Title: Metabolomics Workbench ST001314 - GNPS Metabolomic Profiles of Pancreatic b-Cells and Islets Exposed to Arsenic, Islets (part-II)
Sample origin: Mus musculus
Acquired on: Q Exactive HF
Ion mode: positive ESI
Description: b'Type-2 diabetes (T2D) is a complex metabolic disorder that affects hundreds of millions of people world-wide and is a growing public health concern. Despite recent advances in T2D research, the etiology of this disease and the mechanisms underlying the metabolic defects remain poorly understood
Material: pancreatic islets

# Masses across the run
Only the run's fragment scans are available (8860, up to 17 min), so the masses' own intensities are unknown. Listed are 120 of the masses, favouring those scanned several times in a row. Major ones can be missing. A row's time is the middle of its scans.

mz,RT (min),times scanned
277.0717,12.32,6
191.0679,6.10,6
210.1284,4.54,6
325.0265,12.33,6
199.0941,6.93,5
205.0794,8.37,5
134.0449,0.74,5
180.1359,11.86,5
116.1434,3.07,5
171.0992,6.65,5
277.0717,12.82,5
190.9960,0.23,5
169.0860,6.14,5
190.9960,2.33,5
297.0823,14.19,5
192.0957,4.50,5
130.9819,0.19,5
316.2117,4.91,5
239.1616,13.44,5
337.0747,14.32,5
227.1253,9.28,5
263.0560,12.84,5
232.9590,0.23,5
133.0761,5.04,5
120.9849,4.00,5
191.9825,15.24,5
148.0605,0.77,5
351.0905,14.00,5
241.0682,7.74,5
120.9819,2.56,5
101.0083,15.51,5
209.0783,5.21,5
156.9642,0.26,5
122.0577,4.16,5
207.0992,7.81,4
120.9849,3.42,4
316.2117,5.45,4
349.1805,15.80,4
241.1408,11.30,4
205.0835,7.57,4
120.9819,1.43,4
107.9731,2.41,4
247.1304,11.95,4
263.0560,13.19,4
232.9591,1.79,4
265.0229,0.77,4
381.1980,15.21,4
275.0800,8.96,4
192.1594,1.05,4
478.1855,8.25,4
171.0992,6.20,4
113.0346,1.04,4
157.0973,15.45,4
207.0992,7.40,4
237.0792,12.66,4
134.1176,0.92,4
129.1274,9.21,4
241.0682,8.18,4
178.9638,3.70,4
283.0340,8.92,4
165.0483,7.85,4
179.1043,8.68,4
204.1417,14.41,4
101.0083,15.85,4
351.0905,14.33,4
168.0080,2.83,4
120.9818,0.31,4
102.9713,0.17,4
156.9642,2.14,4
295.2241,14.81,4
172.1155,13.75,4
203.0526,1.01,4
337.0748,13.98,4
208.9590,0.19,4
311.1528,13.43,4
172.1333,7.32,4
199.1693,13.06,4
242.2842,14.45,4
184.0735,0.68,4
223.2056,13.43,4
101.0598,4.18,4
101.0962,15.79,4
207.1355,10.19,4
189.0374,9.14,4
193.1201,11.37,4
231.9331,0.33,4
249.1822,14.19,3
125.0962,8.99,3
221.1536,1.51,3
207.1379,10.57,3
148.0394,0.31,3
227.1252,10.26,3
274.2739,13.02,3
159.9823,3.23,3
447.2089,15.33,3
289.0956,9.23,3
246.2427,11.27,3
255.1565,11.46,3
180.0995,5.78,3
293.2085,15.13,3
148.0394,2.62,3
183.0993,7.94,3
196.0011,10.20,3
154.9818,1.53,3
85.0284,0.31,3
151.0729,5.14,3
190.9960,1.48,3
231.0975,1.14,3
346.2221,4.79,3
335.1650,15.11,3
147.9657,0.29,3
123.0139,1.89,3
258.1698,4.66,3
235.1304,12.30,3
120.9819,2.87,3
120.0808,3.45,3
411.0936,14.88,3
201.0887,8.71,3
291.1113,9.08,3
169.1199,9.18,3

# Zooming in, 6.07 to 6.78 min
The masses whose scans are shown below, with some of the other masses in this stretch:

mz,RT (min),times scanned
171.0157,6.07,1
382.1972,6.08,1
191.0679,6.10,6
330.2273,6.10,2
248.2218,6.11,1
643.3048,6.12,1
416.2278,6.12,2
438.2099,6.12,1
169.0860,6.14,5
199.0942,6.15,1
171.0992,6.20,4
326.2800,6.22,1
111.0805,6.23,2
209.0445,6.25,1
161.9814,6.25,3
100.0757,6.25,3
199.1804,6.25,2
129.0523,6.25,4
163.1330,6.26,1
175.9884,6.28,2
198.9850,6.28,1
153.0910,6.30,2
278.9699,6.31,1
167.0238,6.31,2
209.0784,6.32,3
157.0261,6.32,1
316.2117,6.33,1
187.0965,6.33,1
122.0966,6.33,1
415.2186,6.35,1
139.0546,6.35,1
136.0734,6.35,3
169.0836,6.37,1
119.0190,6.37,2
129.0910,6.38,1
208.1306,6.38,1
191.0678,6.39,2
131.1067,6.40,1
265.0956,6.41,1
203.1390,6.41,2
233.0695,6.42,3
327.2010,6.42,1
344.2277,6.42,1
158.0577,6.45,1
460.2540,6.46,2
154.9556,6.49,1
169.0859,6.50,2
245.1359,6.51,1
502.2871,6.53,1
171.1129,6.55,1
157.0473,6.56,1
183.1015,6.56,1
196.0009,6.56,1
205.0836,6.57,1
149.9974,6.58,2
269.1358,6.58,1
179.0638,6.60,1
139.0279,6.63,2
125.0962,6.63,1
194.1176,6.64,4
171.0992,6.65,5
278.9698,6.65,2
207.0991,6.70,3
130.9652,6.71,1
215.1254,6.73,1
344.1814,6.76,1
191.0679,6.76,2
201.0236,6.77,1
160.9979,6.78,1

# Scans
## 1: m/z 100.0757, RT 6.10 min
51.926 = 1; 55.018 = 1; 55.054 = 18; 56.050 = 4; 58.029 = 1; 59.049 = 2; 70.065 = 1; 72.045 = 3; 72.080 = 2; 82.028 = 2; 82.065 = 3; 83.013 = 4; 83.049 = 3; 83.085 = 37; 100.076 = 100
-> The ion is C5H10NO+.

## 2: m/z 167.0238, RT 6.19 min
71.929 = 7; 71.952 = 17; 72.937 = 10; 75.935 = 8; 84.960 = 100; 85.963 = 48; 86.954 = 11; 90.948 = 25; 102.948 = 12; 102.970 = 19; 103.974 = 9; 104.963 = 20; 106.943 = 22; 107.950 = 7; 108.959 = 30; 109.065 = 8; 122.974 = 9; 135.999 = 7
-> Reads as inorganic or metal-containing ion. Confidence 0.80.

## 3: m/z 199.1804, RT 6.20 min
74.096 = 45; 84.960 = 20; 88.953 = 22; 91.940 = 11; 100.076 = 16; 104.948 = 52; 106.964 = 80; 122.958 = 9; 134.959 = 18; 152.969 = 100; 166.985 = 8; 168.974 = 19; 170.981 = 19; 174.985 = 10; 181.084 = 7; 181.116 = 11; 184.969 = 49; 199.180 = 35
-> Reads as inorganic or metal-containing ion. Confidence 0.80.

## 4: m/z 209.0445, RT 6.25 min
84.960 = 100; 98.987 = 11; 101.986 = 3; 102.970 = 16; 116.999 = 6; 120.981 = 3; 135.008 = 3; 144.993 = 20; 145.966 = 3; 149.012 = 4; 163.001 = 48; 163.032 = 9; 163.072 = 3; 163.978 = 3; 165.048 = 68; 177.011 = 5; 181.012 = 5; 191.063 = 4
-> Reads as calcium adduct ion (CaC5H12N3O2Na+). Confidence 0.66.

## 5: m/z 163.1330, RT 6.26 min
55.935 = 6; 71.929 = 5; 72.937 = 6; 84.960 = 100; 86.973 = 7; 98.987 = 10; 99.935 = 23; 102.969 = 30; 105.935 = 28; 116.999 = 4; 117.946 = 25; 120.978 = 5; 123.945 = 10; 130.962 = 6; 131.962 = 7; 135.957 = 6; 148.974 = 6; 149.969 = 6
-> Reads as inorganic or metal-containing ion. Confidence 0.80.

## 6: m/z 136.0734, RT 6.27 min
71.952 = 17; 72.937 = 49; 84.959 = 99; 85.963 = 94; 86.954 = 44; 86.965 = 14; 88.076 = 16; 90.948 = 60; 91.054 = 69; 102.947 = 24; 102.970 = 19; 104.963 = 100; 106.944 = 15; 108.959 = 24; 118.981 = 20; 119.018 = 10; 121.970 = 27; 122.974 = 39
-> Reads as inorganic or metal-containing ion. Confidence 0.80.

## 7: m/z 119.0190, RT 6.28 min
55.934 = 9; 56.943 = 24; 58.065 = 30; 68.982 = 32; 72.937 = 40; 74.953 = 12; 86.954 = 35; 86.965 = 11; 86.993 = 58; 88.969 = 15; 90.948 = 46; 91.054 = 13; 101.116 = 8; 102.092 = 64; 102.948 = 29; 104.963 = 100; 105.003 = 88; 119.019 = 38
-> Mass differences fit CH4O to 86.993. No formula scored well. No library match.

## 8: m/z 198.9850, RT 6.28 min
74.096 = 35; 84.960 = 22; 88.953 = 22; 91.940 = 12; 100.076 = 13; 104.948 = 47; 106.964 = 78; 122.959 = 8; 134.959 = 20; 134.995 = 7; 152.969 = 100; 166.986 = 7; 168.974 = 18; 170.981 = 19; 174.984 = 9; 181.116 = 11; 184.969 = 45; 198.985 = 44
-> Reads as inorganic or metal-containing ion. Confidence 0.80.

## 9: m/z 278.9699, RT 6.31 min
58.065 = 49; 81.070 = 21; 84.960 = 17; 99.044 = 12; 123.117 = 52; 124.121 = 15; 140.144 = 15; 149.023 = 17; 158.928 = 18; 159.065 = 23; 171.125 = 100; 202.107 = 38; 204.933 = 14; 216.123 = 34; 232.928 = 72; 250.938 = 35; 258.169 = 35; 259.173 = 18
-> Reads as inorganic or metal-containing ion. A better scan would help confirm this. Confidence 0.78.

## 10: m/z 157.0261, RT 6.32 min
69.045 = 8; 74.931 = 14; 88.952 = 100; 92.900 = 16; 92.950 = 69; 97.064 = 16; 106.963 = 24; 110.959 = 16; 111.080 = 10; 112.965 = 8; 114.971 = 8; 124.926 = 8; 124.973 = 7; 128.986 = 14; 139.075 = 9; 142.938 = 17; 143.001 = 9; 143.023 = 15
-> Reads as inorganic or metal-containing ion. Confidence 0.65.

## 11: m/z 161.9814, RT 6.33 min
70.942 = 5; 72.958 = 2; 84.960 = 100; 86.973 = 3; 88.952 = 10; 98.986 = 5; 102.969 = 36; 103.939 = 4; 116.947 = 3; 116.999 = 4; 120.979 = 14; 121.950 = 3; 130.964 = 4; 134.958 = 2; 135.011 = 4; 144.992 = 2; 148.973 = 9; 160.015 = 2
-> Reads as inorganic or metal-containing ion. Confidence 0.80.

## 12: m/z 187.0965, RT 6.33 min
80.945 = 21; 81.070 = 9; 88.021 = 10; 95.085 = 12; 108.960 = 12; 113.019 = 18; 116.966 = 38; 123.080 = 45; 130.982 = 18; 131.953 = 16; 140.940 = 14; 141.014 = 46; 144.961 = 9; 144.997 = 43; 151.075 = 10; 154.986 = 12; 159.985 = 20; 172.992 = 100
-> Ion formula probably C9H15O4+. Much of the strong signal is not assigned to this ion.

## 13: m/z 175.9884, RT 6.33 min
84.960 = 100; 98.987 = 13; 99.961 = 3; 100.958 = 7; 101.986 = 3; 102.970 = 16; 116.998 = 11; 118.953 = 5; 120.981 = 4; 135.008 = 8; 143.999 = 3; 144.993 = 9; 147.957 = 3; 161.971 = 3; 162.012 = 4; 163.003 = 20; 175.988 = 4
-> Reads as inorganic or metal-containing ion. Confidence 0.80.

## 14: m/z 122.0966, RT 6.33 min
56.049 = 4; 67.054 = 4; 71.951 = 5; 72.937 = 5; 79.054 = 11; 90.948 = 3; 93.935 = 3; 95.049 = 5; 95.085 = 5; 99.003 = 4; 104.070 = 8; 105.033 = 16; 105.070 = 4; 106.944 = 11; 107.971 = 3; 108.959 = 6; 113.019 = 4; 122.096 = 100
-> Ion formula probably C8H12N+. The call may need more than this one scan.

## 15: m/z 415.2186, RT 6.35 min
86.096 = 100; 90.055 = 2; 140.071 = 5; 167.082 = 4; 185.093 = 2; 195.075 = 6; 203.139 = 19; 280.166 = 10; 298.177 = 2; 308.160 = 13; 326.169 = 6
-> Ion C18H31N4O7+, likely [M+H]+ of C18H30N4O7; structure open. Confidence 0.83.
Assigned peaks:
m/z 86.096 C5H12N+
m/z 140.071 C7H10NO2+
m/z 195.075 C9H11N2O3+
m/z 203.139 C9H19N2O3+
m/z 280.166 C14H22N3O3+
m/z 308.160 C15H22N3O4+

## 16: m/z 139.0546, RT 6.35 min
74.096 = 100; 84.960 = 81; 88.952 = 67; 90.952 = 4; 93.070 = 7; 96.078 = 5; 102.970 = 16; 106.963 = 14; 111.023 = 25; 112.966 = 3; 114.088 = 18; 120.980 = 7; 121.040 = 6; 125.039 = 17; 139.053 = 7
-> Mass differences fit C2H4 to 111.023. No formula scored well. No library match.

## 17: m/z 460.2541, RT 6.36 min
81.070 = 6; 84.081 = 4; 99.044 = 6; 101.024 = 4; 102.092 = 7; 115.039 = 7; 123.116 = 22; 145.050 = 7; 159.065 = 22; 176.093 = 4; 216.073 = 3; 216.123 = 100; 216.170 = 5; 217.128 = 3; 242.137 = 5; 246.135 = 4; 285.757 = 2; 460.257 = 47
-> Ion formula probably C22H38NO9+. Confidence 0.75.
Assigned peaks:
m/z 81.070 C6H9+
m/z 99.044 C5H7O2+
m/z 102.092 C5H12NO+
m/z 115.039 C5H7O3+
m/z 123.116 C9H15+
m/z 145.050 C6H9O4+
m/z 159.065 C7H11O4+
m/z 216.123 C10H18NO4+
m/z 460.257 precursor

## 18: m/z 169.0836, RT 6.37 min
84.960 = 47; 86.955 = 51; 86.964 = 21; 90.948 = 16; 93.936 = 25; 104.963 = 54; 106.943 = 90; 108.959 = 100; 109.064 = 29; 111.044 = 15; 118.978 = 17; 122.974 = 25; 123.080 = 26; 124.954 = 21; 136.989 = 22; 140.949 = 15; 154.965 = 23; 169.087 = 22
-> Reads as inorganic or metal-containing ion. Confidence 0.80.

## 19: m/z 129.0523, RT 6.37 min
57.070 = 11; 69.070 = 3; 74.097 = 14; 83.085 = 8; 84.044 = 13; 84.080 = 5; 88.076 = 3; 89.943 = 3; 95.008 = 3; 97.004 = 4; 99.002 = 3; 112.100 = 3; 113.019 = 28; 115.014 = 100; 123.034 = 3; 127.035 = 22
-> Reads as magnesium adduct ion (MgC6H10Na+). Confidence 0.62.

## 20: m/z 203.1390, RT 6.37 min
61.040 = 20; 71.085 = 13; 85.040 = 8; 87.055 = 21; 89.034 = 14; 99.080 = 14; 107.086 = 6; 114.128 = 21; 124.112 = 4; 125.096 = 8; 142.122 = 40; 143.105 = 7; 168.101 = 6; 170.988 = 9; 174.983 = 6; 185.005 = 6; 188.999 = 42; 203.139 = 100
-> The ion is C9H19N2O3+. Confidence 1.00.
Assigned peaks:
m/z 71.085 C5H11+
m/z 85.040 C3H5N2O+
m/z 87.055 C3H7N2O+
m/z 89.034 C2H5N2O2+
m/z 99.080 C6H11O+
m/z 107.086 C8H11+
m/z 114.128 C7H16N+
m/z 124.112 C8H14N+
m/z 125.096 C8H13O+
m/z 142.122 C8H16NO+
m/z 168.101 C9H14NO2+
m/z 203.139 precursor

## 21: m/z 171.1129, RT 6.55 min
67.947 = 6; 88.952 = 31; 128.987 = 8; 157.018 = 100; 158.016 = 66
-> Ion formula probably C8H15N2O2+.

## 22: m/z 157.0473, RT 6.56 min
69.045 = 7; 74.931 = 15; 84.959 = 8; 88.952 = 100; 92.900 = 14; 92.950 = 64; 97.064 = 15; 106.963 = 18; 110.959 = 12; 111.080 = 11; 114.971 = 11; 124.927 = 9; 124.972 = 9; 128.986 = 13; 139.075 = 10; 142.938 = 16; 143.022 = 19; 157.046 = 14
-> No formula scored well. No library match.

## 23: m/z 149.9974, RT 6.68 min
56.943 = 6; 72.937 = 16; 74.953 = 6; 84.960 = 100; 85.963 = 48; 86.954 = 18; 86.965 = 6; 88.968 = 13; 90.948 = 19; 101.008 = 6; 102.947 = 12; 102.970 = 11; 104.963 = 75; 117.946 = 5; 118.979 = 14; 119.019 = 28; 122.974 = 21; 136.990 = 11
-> Reads as inorganic or metal-containing ion. Confidence 0.80.

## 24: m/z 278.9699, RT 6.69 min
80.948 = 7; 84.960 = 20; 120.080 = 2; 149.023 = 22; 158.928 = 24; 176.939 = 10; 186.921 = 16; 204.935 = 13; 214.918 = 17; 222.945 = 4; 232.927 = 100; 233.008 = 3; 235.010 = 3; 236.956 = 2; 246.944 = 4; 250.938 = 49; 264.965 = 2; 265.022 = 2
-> Reads as inorganic or metal-containing ion. Confidence 0.80.

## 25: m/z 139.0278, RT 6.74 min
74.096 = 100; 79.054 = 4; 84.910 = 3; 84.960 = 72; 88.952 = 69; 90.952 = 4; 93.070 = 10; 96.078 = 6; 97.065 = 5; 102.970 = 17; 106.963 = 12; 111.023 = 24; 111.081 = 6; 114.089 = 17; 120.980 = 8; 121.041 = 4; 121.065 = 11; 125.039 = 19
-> No formula scored well. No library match.

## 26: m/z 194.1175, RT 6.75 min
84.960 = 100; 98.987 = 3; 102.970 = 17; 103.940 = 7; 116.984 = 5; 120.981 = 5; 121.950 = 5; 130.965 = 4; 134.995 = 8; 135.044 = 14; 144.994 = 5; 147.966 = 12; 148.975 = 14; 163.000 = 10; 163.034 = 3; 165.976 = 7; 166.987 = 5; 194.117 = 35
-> Ion formula probably C11H16NO2+. The call may need more than this one scan. Much of the strong signal is not assigned to this ion.

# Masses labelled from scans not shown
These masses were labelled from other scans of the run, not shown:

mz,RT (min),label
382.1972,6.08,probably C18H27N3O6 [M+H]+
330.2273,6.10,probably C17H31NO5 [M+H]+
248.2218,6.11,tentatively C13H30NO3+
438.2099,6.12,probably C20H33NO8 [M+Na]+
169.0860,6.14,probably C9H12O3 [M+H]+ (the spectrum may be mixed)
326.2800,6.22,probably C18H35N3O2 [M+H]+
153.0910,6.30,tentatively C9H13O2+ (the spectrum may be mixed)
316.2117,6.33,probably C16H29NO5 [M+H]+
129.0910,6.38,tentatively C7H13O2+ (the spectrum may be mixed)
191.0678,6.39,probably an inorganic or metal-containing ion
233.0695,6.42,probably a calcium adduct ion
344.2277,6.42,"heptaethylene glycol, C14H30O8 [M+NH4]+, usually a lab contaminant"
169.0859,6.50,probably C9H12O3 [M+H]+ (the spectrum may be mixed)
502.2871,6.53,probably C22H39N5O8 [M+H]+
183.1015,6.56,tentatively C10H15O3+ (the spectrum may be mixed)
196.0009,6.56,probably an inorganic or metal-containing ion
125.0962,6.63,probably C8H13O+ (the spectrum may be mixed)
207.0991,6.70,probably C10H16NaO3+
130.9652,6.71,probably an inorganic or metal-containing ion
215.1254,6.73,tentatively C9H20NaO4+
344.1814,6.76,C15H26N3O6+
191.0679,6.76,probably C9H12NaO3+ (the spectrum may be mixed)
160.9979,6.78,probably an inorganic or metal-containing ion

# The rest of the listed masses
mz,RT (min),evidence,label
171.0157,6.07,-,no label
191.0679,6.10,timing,probably [M+Na]+ of the molecule that gives 169.0860 (C9H12O3)
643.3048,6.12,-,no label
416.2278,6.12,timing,probably [M+H]+ of the molecule that gives 438.2099 (C20H33NO8)
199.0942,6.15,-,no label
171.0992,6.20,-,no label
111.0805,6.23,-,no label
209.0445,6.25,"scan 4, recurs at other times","probably a calcium adduct ion (perhaps background, or a peak's tail)"
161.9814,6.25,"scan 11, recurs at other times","probably an inorganic or metal-containing ion (perhaps background, or a peak's tail)"
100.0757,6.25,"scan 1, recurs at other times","probably C5H10NO+ (perhaps background, or a peak's tail)"
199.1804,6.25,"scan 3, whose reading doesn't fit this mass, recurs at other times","no label (perhaps background, or a peak's tail)"
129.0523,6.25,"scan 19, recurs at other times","probably a magnesium adduct ion (perhaps background, or a peak's tail)"
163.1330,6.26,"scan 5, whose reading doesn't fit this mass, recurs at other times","no label (perhaps background, or a peak's tail)"
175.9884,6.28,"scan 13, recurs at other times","probably an inorganic or metal-containing ion (perhaps background, or a peak's tail)"
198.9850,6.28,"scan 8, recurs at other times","probably an inorganic or metal-containing ion (perhaps background, or a peak's tail)"
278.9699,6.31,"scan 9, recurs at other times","probably an inorganic or metal-containing ion (perhaps background, or a peak's tail)"
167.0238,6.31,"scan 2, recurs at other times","probably an inorganic or metal-containing ion (perhaps background, or a peak's tail)"
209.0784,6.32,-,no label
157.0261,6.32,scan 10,probably an inorganic or metal-containing ion
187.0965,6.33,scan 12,tentatively C9H15O4+ (the spectrum may be mixed)
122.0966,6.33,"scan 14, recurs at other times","tentatively C8H12N+ (perhaps background, or a peak's tail)"
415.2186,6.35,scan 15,probably C18H30N4O7 [M+H]+
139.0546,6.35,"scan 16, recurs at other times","no label (perhaps background, or a peak's tail)"
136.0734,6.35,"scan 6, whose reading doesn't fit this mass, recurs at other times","no label (perhaps background, or a peak's tail)"
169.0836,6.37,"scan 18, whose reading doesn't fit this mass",no label
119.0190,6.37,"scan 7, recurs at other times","no label (perhaps background, or a peak's tail)"
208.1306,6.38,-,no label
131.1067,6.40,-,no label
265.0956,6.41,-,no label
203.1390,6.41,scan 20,C9H19N2O3+
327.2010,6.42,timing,"probably [M+H]+ of the molecule that gives 344.2277 (heptaethylene glycol), usually a lab contaminant"
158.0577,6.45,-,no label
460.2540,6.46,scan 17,tentatively C22H38NO9+
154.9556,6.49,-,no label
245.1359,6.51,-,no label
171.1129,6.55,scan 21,tentatively C8H15N2O2+
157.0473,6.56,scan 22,no label
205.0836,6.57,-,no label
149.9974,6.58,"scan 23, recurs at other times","probably an inorganic or metal-containing ion (perhaps background, or a peak's tail)"
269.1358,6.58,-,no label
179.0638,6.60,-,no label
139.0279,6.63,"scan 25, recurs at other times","no label (perhaps background, or a peak's tail)"
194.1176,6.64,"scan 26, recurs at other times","tentatively C11H16NO2+ (the spectrum may be mixed) (perhaps background, or a peak's tail)"
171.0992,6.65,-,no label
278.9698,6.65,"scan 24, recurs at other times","probably an inorganic or metal-containing ion (perhaps background, or a peak's tail)"
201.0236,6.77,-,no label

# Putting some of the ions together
- At 6.12 min, 2 masses probably come from one molecule, C20H33NO8: 438.2099 [M+Na]+ and 416.2278 [M+H]+.
- At 6.14 min, 2 masses probably come from one molecule, C9H12O3: 169.0860 [M+H]+ and 191.0679 [M+Na]+.
- At 6.42 min, 2 masses probably come from one molecule, heptaethylene glycol (C14H30O8), usually a lab contaminant: 344.2277 [M+NH4]+ and 327.2010 [M+H]+.